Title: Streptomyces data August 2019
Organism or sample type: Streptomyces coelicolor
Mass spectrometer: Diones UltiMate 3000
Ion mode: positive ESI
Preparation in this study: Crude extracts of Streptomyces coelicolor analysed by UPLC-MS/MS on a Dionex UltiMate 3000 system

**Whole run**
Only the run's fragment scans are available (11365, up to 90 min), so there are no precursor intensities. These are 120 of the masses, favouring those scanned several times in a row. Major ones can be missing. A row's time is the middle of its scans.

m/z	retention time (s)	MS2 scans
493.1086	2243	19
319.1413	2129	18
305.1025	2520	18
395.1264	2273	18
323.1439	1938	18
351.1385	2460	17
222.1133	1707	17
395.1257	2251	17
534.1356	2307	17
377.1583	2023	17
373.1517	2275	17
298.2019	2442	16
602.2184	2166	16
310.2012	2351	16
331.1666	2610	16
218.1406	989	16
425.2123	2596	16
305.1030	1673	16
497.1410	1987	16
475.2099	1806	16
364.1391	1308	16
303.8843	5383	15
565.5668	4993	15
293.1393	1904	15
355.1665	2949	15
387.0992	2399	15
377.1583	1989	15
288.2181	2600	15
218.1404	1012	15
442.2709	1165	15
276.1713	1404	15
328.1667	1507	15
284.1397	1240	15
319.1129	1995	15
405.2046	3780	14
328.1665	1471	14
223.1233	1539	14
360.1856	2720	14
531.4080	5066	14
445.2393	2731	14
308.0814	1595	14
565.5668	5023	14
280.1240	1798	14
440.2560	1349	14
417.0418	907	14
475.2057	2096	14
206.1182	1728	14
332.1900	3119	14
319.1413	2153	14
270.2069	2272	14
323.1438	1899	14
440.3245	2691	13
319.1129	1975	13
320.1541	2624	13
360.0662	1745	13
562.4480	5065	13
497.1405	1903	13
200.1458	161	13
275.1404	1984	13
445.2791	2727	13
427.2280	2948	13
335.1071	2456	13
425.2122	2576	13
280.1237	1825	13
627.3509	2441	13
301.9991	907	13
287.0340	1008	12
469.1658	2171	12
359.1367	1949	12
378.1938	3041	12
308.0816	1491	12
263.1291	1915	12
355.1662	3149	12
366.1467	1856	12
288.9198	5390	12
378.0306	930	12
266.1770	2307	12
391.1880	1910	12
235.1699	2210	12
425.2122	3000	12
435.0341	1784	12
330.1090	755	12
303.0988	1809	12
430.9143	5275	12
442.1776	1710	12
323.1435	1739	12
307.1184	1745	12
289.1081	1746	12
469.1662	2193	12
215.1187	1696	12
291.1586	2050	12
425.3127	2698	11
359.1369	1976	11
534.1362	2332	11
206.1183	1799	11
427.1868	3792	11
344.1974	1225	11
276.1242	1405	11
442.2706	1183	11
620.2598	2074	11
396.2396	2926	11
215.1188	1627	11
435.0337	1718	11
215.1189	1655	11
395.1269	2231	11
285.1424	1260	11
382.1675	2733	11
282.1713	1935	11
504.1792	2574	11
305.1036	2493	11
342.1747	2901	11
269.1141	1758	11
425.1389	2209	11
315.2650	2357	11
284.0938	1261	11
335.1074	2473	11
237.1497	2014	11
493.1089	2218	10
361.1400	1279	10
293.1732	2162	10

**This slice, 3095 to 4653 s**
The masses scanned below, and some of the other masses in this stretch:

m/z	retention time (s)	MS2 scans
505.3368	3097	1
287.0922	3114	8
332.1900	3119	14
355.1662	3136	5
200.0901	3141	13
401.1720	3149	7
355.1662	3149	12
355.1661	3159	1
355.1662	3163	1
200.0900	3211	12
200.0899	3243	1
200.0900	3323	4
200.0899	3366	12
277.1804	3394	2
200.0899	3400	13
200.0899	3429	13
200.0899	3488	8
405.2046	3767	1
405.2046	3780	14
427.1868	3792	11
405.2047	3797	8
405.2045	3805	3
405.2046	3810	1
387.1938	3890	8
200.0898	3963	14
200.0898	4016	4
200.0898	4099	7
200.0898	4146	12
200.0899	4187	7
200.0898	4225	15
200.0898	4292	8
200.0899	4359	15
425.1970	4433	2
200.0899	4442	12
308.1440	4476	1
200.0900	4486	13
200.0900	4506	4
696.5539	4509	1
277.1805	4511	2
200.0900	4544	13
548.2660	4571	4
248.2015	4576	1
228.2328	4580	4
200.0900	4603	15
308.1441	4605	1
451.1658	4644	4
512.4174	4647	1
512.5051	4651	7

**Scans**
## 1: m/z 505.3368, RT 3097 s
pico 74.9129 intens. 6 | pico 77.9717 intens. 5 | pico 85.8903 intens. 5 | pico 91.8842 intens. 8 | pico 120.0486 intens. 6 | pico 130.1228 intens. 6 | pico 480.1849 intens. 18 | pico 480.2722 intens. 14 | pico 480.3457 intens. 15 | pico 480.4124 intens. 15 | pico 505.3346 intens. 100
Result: The ion is C24H50NaO9+. Another ion of the same compound would help confirm this.

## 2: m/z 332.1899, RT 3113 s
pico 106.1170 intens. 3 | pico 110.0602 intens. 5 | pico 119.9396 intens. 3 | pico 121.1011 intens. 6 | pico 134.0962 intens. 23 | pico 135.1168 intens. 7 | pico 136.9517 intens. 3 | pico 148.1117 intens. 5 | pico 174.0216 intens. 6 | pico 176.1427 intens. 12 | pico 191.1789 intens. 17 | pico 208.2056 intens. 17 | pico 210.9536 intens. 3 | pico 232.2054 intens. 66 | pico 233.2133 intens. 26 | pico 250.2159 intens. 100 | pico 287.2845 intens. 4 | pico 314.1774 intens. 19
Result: Likely formula C16H29NO4S ([M+H]+, ion C16H30NO4S+). Estimated probability 0.71.
Assigned peaks:
- 110.0602 = C6H8NO+
- 121.1011 = C9H13+
- 134.0962 = C9H12N+
- 135.1168 = C10H15+
- 148.1117 = C10H14N+
- 174.0216 = C6H8NO3S+
- 176.1427 = C12H18N+
- 191.1789 = C14H23+
- 208.2056 = C14H26N+
- 232.2054 = C16H26N+
- 250.2159 = C16H28NO+ (loss of H2O3S)
- 314.1774 = C16H28NO3S+ (loss of H2O)

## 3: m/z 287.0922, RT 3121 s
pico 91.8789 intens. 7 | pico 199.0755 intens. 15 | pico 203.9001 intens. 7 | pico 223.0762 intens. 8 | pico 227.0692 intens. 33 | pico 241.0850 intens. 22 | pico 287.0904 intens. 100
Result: Likely formula C16H14O5 ([M+H]+, ion C16H15O5+). Estimated probability 0.95.
Structure candidates for C16H14O5 [M+H]+, most likely first:
- DNPA, CC1=C2C(=O)c3c(O)cccc3C=C2CC(CC(=O)O)O1, p=43%
- CC1OC(CC(=O)O)CC2=C1C(=O)c1ccccc1C2=O, p=3%
- something else, p=54%
Assigned peaks:
- 199.0755 = C13H11O2+ (loss of C3H4O3)
- 223.0762 = C15H11O2+ (loss of CH2O2 + H2O)
- 227.0692 = C14H11O3+ (loss of C2H4O2)
- 241.0850 = C15H13O3+ (loss of CH2O2)
- 287.0904 = C16H15O5+ (precursor)

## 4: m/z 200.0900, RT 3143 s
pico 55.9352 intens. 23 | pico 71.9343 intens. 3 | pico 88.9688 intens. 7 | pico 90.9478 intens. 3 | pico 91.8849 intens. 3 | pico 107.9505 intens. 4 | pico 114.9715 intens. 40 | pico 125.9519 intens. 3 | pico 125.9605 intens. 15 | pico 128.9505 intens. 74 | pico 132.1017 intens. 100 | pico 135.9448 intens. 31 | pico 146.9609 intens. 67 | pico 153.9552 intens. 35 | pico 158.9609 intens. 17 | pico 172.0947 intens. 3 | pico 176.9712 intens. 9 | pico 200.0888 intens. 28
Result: Reads as inorganic or metal-containing ion. Estimated probability 0.80.

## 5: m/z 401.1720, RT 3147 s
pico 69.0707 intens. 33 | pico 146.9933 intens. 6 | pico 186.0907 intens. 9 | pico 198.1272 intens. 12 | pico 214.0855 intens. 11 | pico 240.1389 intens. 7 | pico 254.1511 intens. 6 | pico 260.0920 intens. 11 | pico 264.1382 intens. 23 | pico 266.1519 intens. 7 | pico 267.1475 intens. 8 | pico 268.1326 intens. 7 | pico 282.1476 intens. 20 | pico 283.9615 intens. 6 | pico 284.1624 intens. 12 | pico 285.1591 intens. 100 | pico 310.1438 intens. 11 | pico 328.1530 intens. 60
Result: Fragments with one fitting formula: 69.0707 C5H9+. Candidate ion formulas, none certain: C21H25N2O6+ 0.29.

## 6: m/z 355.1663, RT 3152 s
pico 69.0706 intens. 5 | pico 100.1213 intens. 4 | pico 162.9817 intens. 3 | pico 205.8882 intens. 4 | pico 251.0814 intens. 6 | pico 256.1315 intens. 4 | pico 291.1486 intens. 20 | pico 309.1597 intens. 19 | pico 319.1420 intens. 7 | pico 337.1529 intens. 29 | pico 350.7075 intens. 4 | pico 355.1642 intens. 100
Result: Likely formula C20H22N2O4 ([M+H]+, ion C20H23N2O4+). Estimated probability 0.76.
Assigned peaks:
- 69.0706 = C5H9+
- 251.0814 = C15H11N2O2+
- 256.1315 = C16H18NO2+ (loss of C4H5NO2)
- 291.1486 = C19H19N2O+ (loss of CH2O2 + H2O)
- 309.1597 = C19H21N2O2+ (loss of CH2O2)
- 319.1420 = C20H19N2O2+ (loss of 2 H2O)
- 337.1529 = C20H21N2O3+ (loss of H2O)
- 355.1642 = C20H23N2O4+ (precursor)

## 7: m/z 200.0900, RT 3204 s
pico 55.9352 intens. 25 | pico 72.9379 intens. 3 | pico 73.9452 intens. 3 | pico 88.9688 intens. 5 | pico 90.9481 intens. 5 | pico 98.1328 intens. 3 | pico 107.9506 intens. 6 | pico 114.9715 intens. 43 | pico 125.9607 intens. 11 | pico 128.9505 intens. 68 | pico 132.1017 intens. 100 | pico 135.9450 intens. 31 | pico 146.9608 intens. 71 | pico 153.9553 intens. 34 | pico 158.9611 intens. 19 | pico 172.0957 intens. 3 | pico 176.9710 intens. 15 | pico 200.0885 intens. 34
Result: Reads as inorganic or metal-containing ion. Estimated probability 0.80.

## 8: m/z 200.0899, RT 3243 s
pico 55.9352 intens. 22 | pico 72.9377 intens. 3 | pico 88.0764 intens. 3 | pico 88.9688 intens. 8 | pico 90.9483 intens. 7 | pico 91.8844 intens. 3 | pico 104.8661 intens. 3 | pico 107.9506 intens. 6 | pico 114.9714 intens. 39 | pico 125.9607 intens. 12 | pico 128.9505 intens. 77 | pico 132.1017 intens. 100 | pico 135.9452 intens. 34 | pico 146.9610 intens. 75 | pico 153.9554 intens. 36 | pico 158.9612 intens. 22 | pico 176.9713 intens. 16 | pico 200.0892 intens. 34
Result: Reads as inorganic or metal-containing ion. Estimated probability 0.80.

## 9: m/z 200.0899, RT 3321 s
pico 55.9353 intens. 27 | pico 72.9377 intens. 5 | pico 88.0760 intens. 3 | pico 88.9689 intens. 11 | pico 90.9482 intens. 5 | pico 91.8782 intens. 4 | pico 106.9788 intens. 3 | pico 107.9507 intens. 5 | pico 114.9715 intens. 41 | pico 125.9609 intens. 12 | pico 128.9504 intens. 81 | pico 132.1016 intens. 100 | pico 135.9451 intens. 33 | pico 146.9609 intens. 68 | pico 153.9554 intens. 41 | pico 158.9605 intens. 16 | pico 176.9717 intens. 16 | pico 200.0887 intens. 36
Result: Reads as inorganic or metal-containing ion. Estimated probability 0.80.

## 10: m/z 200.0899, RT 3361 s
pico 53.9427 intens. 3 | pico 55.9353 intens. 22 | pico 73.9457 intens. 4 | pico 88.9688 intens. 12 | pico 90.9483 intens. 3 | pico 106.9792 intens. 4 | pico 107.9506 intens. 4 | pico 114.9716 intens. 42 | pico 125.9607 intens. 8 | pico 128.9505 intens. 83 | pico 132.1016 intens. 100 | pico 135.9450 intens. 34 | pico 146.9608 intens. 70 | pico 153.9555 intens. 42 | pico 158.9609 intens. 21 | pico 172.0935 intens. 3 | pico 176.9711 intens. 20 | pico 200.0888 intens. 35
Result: Reads as inorganic or metal-containing ion. Estimated probability 0.80.

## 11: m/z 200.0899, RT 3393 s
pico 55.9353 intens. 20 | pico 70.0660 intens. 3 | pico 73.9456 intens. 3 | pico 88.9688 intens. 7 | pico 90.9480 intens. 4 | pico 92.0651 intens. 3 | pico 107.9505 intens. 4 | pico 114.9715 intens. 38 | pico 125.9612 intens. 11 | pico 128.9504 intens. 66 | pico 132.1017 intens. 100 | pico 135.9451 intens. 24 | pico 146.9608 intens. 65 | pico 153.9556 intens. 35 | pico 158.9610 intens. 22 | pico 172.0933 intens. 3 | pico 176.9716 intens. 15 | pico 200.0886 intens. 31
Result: Reads as inorganic or metal-containing ion. Estimated probability 0.80.

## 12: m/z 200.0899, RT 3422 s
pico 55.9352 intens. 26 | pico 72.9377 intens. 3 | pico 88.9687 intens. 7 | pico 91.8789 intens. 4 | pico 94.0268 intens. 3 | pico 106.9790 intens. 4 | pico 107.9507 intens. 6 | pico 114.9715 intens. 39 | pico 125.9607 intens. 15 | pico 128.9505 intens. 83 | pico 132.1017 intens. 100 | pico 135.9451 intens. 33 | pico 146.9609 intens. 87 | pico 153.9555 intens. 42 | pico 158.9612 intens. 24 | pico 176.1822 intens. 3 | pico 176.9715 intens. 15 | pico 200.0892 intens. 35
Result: Reads as inorganic or metal-containing ion. Estimated probability 0.80.

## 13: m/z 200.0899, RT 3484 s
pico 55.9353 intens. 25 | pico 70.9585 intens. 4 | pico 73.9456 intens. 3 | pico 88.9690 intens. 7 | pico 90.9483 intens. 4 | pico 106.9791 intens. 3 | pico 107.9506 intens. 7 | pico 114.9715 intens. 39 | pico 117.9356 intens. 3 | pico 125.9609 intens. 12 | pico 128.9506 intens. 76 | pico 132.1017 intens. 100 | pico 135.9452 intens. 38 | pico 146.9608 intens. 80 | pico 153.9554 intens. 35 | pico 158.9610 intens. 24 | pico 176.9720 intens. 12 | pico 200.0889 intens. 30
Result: Reads as inorganic or metal-containing ion. Estimated probability 0.80.

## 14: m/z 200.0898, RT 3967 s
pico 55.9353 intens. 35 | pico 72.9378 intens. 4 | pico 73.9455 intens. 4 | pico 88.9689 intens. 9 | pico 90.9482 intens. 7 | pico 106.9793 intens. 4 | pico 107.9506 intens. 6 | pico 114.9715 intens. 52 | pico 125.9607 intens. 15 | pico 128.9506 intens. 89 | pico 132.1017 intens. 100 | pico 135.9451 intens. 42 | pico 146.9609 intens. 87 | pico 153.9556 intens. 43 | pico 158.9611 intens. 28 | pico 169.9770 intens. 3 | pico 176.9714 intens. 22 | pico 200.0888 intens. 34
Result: Reads as inorganic or metal-containing ion. Estimated probability 0.80.

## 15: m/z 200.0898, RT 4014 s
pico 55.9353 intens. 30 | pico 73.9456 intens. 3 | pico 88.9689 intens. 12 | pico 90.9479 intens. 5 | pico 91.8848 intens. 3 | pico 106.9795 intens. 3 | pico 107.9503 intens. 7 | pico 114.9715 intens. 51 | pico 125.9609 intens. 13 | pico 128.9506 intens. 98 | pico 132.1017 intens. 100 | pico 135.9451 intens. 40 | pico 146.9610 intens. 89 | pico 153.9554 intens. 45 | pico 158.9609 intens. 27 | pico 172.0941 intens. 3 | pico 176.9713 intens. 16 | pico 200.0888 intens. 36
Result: Reads as inorganic or metal-containing ion. Estimated probability 0.80.

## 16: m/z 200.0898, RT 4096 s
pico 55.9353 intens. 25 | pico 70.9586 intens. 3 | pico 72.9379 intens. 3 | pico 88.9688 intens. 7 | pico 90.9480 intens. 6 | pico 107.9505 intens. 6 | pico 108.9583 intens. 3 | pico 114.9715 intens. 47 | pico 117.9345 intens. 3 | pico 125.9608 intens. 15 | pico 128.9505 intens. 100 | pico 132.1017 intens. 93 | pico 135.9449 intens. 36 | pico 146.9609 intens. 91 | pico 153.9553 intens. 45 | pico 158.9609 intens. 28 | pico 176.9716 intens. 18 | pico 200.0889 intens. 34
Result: Reads as inorganic or metal-containing ion. Estimated probability 0.80.

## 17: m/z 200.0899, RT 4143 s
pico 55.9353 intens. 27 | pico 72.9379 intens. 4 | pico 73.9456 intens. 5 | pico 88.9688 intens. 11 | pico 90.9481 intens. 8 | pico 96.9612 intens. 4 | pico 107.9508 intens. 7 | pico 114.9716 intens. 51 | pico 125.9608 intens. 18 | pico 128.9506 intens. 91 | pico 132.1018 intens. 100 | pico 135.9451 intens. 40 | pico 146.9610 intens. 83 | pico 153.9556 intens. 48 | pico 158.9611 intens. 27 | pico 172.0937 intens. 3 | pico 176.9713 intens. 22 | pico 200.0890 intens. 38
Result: Reads as inorganic or metal-containing ion. Estimated probability 0.80.

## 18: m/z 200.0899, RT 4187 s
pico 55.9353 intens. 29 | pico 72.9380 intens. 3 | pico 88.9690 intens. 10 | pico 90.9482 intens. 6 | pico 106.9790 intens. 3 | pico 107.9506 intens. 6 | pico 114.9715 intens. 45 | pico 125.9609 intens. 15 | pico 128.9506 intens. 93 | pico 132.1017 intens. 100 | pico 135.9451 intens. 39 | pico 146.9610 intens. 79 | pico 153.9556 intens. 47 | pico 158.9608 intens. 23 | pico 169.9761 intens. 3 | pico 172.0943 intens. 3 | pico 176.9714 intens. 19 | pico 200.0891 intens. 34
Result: Reads as inorganic or metal-containing ion. Estimated probability 0.80.

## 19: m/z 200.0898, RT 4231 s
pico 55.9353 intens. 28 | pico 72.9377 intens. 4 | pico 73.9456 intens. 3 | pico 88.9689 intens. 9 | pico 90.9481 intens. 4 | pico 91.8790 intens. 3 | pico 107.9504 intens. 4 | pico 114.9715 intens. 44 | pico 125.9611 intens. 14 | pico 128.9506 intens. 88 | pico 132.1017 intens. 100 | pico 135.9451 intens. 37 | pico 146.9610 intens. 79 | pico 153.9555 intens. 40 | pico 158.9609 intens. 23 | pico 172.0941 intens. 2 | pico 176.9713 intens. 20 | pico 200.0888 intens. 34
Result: Reads as inorganic or metal-containing ion. Estimated probability 0.80.

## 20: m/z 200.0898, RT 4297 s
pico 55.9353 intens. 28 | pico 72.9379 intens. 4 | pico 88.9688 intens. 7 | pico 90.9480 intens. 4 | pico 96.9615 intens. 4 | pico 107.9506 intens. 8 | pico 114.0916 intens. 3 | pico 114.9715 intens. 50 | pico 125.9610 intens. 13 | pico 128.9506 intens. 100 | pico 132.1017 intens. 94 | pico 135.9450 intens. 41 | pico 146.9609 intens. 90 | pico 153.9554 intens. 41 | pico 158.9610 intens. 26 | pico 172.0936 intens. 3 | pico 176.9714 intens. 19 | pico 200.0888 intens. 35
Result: Reads as inorganic or metal-containing ion. Estimated probability 0.80.

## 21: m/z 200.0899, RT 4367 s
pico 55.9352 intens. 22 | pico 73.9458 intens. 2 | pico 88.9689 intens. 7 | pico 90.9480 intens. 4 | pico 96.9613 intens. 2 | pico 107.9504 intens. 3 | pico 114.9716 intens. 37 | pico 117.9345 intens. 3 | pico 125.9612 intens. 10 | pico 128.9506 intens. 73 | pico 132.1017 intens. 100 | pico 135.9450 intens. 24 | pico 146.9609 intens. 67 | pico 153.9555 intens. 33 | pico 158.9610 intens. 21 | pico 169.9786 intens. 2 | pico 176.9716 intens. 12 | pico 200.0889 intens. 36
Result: Reads as inorganic or metal-containing ion. Estimated probability 0.80.

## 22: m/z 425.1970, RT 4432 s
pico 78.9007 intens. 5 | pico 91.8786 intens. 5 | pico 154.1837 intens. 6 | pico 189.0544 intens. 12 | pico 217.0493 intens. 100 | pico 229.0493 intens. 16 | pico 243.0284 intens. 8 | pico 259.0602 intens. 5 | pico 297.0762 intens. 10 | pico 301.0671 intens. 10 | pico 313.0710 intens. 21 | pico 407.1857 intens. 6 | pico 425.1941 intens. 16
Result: Formula only (level 4): ion C25H29O6+; adduct uncertain.
Assigned peaks:
- 189.0544 = C11H9O3+
- 217.0493 = C12H9O4+
- 229.0493 = C13H9O4+
- 243.0284 = C13H7O5+
- 259.0602 = C14H11O5+
- 297.0762 = C17H13O5+
- 313.0710 = C17H13O6+
- 407.1857 = C25H27O5+ (loss of H2O)
- 425.1941 = C25H29O6+ (precursor)

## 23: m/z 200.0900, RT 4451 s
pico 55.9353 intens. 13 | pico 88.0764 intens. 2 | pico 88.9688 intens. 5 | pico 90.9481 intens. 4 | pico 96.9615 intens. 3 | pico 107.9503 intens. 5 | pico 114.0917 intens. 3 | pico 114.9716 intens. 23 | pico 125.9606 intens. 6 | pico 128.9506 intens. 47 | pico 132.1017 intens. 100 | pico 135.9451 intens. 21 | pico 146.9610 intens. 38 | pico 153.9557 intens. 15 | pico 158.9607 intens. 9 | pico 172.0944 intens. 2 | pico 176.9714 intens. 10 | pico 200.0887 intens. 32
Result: Reads as inorganic or metal-containing ion. Estimated probability 0.80.

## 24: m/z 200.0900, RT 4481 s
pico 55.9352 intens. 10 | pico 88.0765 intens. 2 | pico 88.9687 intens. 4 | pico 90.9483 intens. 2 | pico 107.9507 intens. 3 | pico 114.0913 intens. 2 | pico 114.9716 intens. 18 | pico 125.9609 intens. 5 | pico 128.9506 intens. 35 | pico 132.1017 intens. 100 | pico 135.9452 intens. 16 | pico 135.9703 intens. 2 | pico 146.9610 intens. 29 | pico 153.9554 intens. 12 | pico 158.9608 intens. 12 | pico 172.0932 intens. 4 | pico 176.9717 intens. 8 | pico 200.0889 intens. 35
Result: Reads as inorganic or metal-containing ion. Estimated probability 0.80.

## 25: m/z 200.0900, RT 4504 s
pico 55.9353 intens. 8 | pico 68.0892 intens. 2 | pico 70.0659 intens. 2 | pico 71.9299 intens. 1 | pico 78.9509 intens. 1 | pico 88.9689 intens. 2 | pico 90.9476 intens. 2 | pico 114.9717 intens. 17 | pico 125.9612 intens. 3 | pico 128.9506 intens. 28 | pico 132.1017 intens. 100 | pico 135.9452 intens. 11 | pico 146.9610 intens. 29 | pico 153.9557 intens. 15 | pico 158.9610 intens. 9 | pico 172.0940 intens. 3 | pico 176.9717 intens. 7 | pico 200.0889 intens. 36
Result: Reads as inorganic or metal-containing ion. Estimated probability 0.80.

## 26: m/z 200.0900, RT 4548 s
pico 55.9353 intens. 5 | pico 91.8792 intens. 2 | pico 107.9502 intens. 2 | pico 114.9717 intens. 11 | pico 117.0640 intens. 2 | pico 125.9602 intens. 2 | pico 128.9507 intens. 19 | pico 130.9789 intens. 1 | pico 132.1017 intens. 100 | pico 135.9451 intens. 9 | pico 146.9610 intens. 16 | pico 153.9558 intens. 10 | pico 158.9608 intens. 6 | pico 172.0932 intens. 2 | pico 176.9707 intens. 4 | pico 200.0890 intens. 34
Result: Reads as inorganic or metal-containing ion. A better scan would help confirm this. Estimated probability 0.77.

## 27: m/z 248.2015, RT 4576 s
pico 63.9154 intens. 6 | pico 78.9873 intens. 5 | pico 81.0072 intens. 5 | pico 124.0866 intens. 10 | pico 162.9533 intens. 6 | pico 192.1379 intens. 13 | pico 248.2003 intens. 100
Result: Tentative composition C16H26NO+. Estimated probability 0.73.
Assigned peaks:
- 192.1379 = C12H18NO+ (loss of C4H8)
- 248.2003 = C16H26NO+ (precursor)

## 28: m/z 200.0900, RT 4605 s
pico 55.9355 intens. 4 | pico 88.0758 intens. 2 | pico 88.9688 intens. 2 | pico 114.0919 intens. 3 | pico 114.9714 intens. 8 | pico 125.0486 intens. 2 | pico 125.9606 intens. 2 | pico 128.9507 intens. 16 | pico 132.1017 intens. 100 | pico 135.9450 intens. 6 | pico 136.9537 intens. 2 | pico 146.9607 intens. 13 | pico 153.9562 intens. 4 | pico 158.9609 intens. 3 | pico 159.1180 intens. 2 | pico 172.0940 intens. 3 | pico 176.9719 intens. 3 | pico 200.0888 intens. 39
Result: Reads as inorganic or metal-containing ion. A better scan would help confirm this. Estimated probability 0.77.

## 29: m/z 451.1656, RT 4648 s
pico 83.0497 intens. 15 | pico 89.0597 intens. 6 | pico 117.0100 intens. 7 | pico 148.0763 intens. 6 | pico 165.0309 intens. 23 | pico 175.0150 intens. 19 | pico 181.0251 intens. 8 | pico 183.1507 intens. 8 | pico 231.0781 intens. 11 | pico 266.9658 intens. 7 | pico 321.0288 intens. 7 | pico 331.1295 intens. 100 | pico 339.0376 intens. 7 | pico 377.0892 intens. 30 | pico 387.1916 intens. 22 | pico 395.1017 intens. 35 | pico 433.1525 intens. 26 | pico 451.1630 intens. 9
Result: Mass differences fit H2O to 433.1525, C4H8 to 395.1017. Fragments with one fitting formula: 89.0597 C4H9O2+. Candidate ion formulas, none certain: C21H28N2O7P+ 0.20.

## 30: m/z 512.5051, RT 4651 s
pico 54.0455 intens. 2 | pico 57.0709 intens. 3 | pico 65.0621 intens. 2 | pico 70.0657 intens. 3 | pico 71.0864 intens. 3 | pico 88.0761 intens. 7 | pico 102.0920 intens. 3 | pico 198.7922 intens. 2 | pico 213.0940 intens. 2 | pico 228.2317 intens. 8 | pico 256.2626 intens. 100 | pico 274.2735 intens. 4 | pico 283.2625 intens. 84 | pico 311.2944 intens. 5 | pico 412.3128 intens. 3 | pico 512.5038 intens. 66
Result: The ion is C32H66NO3+. Estimated probability 0.99.
Assigned peaks:
- 88.0761 = C4H10NO+
- 228.2317 = C14H30NO+
- 256.2626 = C16H34NO+
- 274.2735 = C16H36NO2+
- 283.2625 = C18H35O2+
- 311.2944 = C20H39O2+
- 512.5038 = C32H66NO3+ (precursor)

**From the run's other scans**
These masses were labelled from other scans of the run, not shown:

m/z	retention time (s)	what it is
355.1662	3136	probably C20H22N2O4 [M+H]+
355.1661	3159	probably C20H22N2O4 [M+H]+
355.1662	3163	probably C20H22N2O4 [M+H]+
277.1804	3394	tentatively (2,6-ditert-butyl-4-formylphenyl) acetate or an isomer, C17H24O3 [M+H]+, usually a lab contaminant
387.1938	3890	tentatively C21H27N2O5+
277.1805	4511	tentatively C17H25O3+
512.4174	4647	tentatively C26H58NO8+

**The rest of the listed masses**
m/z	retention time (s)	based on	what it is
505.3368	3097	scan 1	probably C24H50NaO9+
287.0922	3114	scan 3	probably C16H14O5 [M+H]+
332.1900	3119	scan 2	probably C16H29NO4S [M+H]+
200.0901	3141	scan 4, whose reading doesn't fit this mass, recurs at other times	unassigned (perhaps background, or a peak's tail)
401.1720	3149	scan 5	unassigned
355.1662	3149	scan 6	probably C20H22N2O4 [M+H]+
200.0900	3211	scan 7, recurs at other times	probably an inorganic or metal-containing ion (perhaps background, or a peak's tail)
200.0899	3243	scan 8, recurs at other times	probably an inorganic or metal-containing ion (perhaps background, or a peak's tail)
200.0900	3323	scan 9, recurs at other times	probably an inorganic or metal-containing ion (perhaps background, or a peak's tail)
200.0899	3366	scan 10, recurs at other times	probably an inorganic or metal-containing ion (perhaps background, or a peak's tail)
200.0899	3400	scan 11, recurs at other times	probably an inorganic or metal-containing ion (perhaps background, or a peak's tail)
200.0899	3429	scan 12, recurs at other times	probably an inorganic or metal-containing ion (perhaps background, or a peak's tail)
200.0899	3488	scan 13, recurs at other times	probably an inorganic or metal-containing ion (perhaps background, or a peak's tail)
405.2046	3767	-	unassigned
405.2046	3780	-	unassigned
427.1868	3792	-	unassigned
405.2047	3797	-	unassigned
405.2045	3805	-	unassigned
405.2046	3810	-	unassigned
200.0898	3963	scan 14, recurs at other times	probably an inorganic or metal-containing ion (perhaps background, or a peak's tail)
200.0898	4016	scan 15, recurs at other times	probably an inorganic or metal-containing ion (perhaps background, or a peak's tail)
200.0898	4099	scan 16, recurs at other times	probably an inorganic or metal-containing ion (perhaps background, or a peak's tail)
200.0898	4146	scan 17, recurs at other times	probably an inorganic or metal-containing ion (perhaps background, or a peak's tail)
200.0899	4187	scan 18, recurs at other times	probably an inorganic or metal-containing ion (perhaps background, or a peak's tail)
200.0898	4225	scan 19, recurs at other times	probably an inorganic or metal-containing ion (perhaps background, or a peak's tail)
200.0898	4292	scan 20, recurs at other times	probably an inorganic or metal-containing ion (perhaps background, or a peak's tail)
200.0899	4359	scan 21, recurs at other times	probably an inorganic or metal-containing ion (perhaps background, or a peak's tail)
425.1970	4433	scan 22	C25H29O6+
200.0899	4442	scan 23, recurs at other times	probably an inorganic or metal-containing ion (perhaps background, or a peak's tail)
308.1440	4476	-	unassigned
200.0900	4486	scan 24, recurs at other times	probably an inorganic or metal-containing ion (perhaps background, or a peak's tail)
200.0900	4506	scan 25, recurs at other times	probably an inorganic or metal-containing ion (perhaps background, or a peak's tail)
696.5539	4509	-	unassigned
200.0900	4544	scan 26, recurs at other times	probably an inorganic or metal-containing ion (perhaps background, or a peak's tail)
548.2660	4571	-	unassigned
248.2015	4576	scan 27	tentatively C16H26NO+
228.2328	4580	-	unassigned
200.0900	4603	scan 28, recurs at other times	probably an inorganic or metal-containing ion (perhaps background, or a peak's tail)
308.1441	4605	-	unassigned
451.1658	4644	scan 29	unassigned
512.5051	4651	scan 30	C32H66NO3+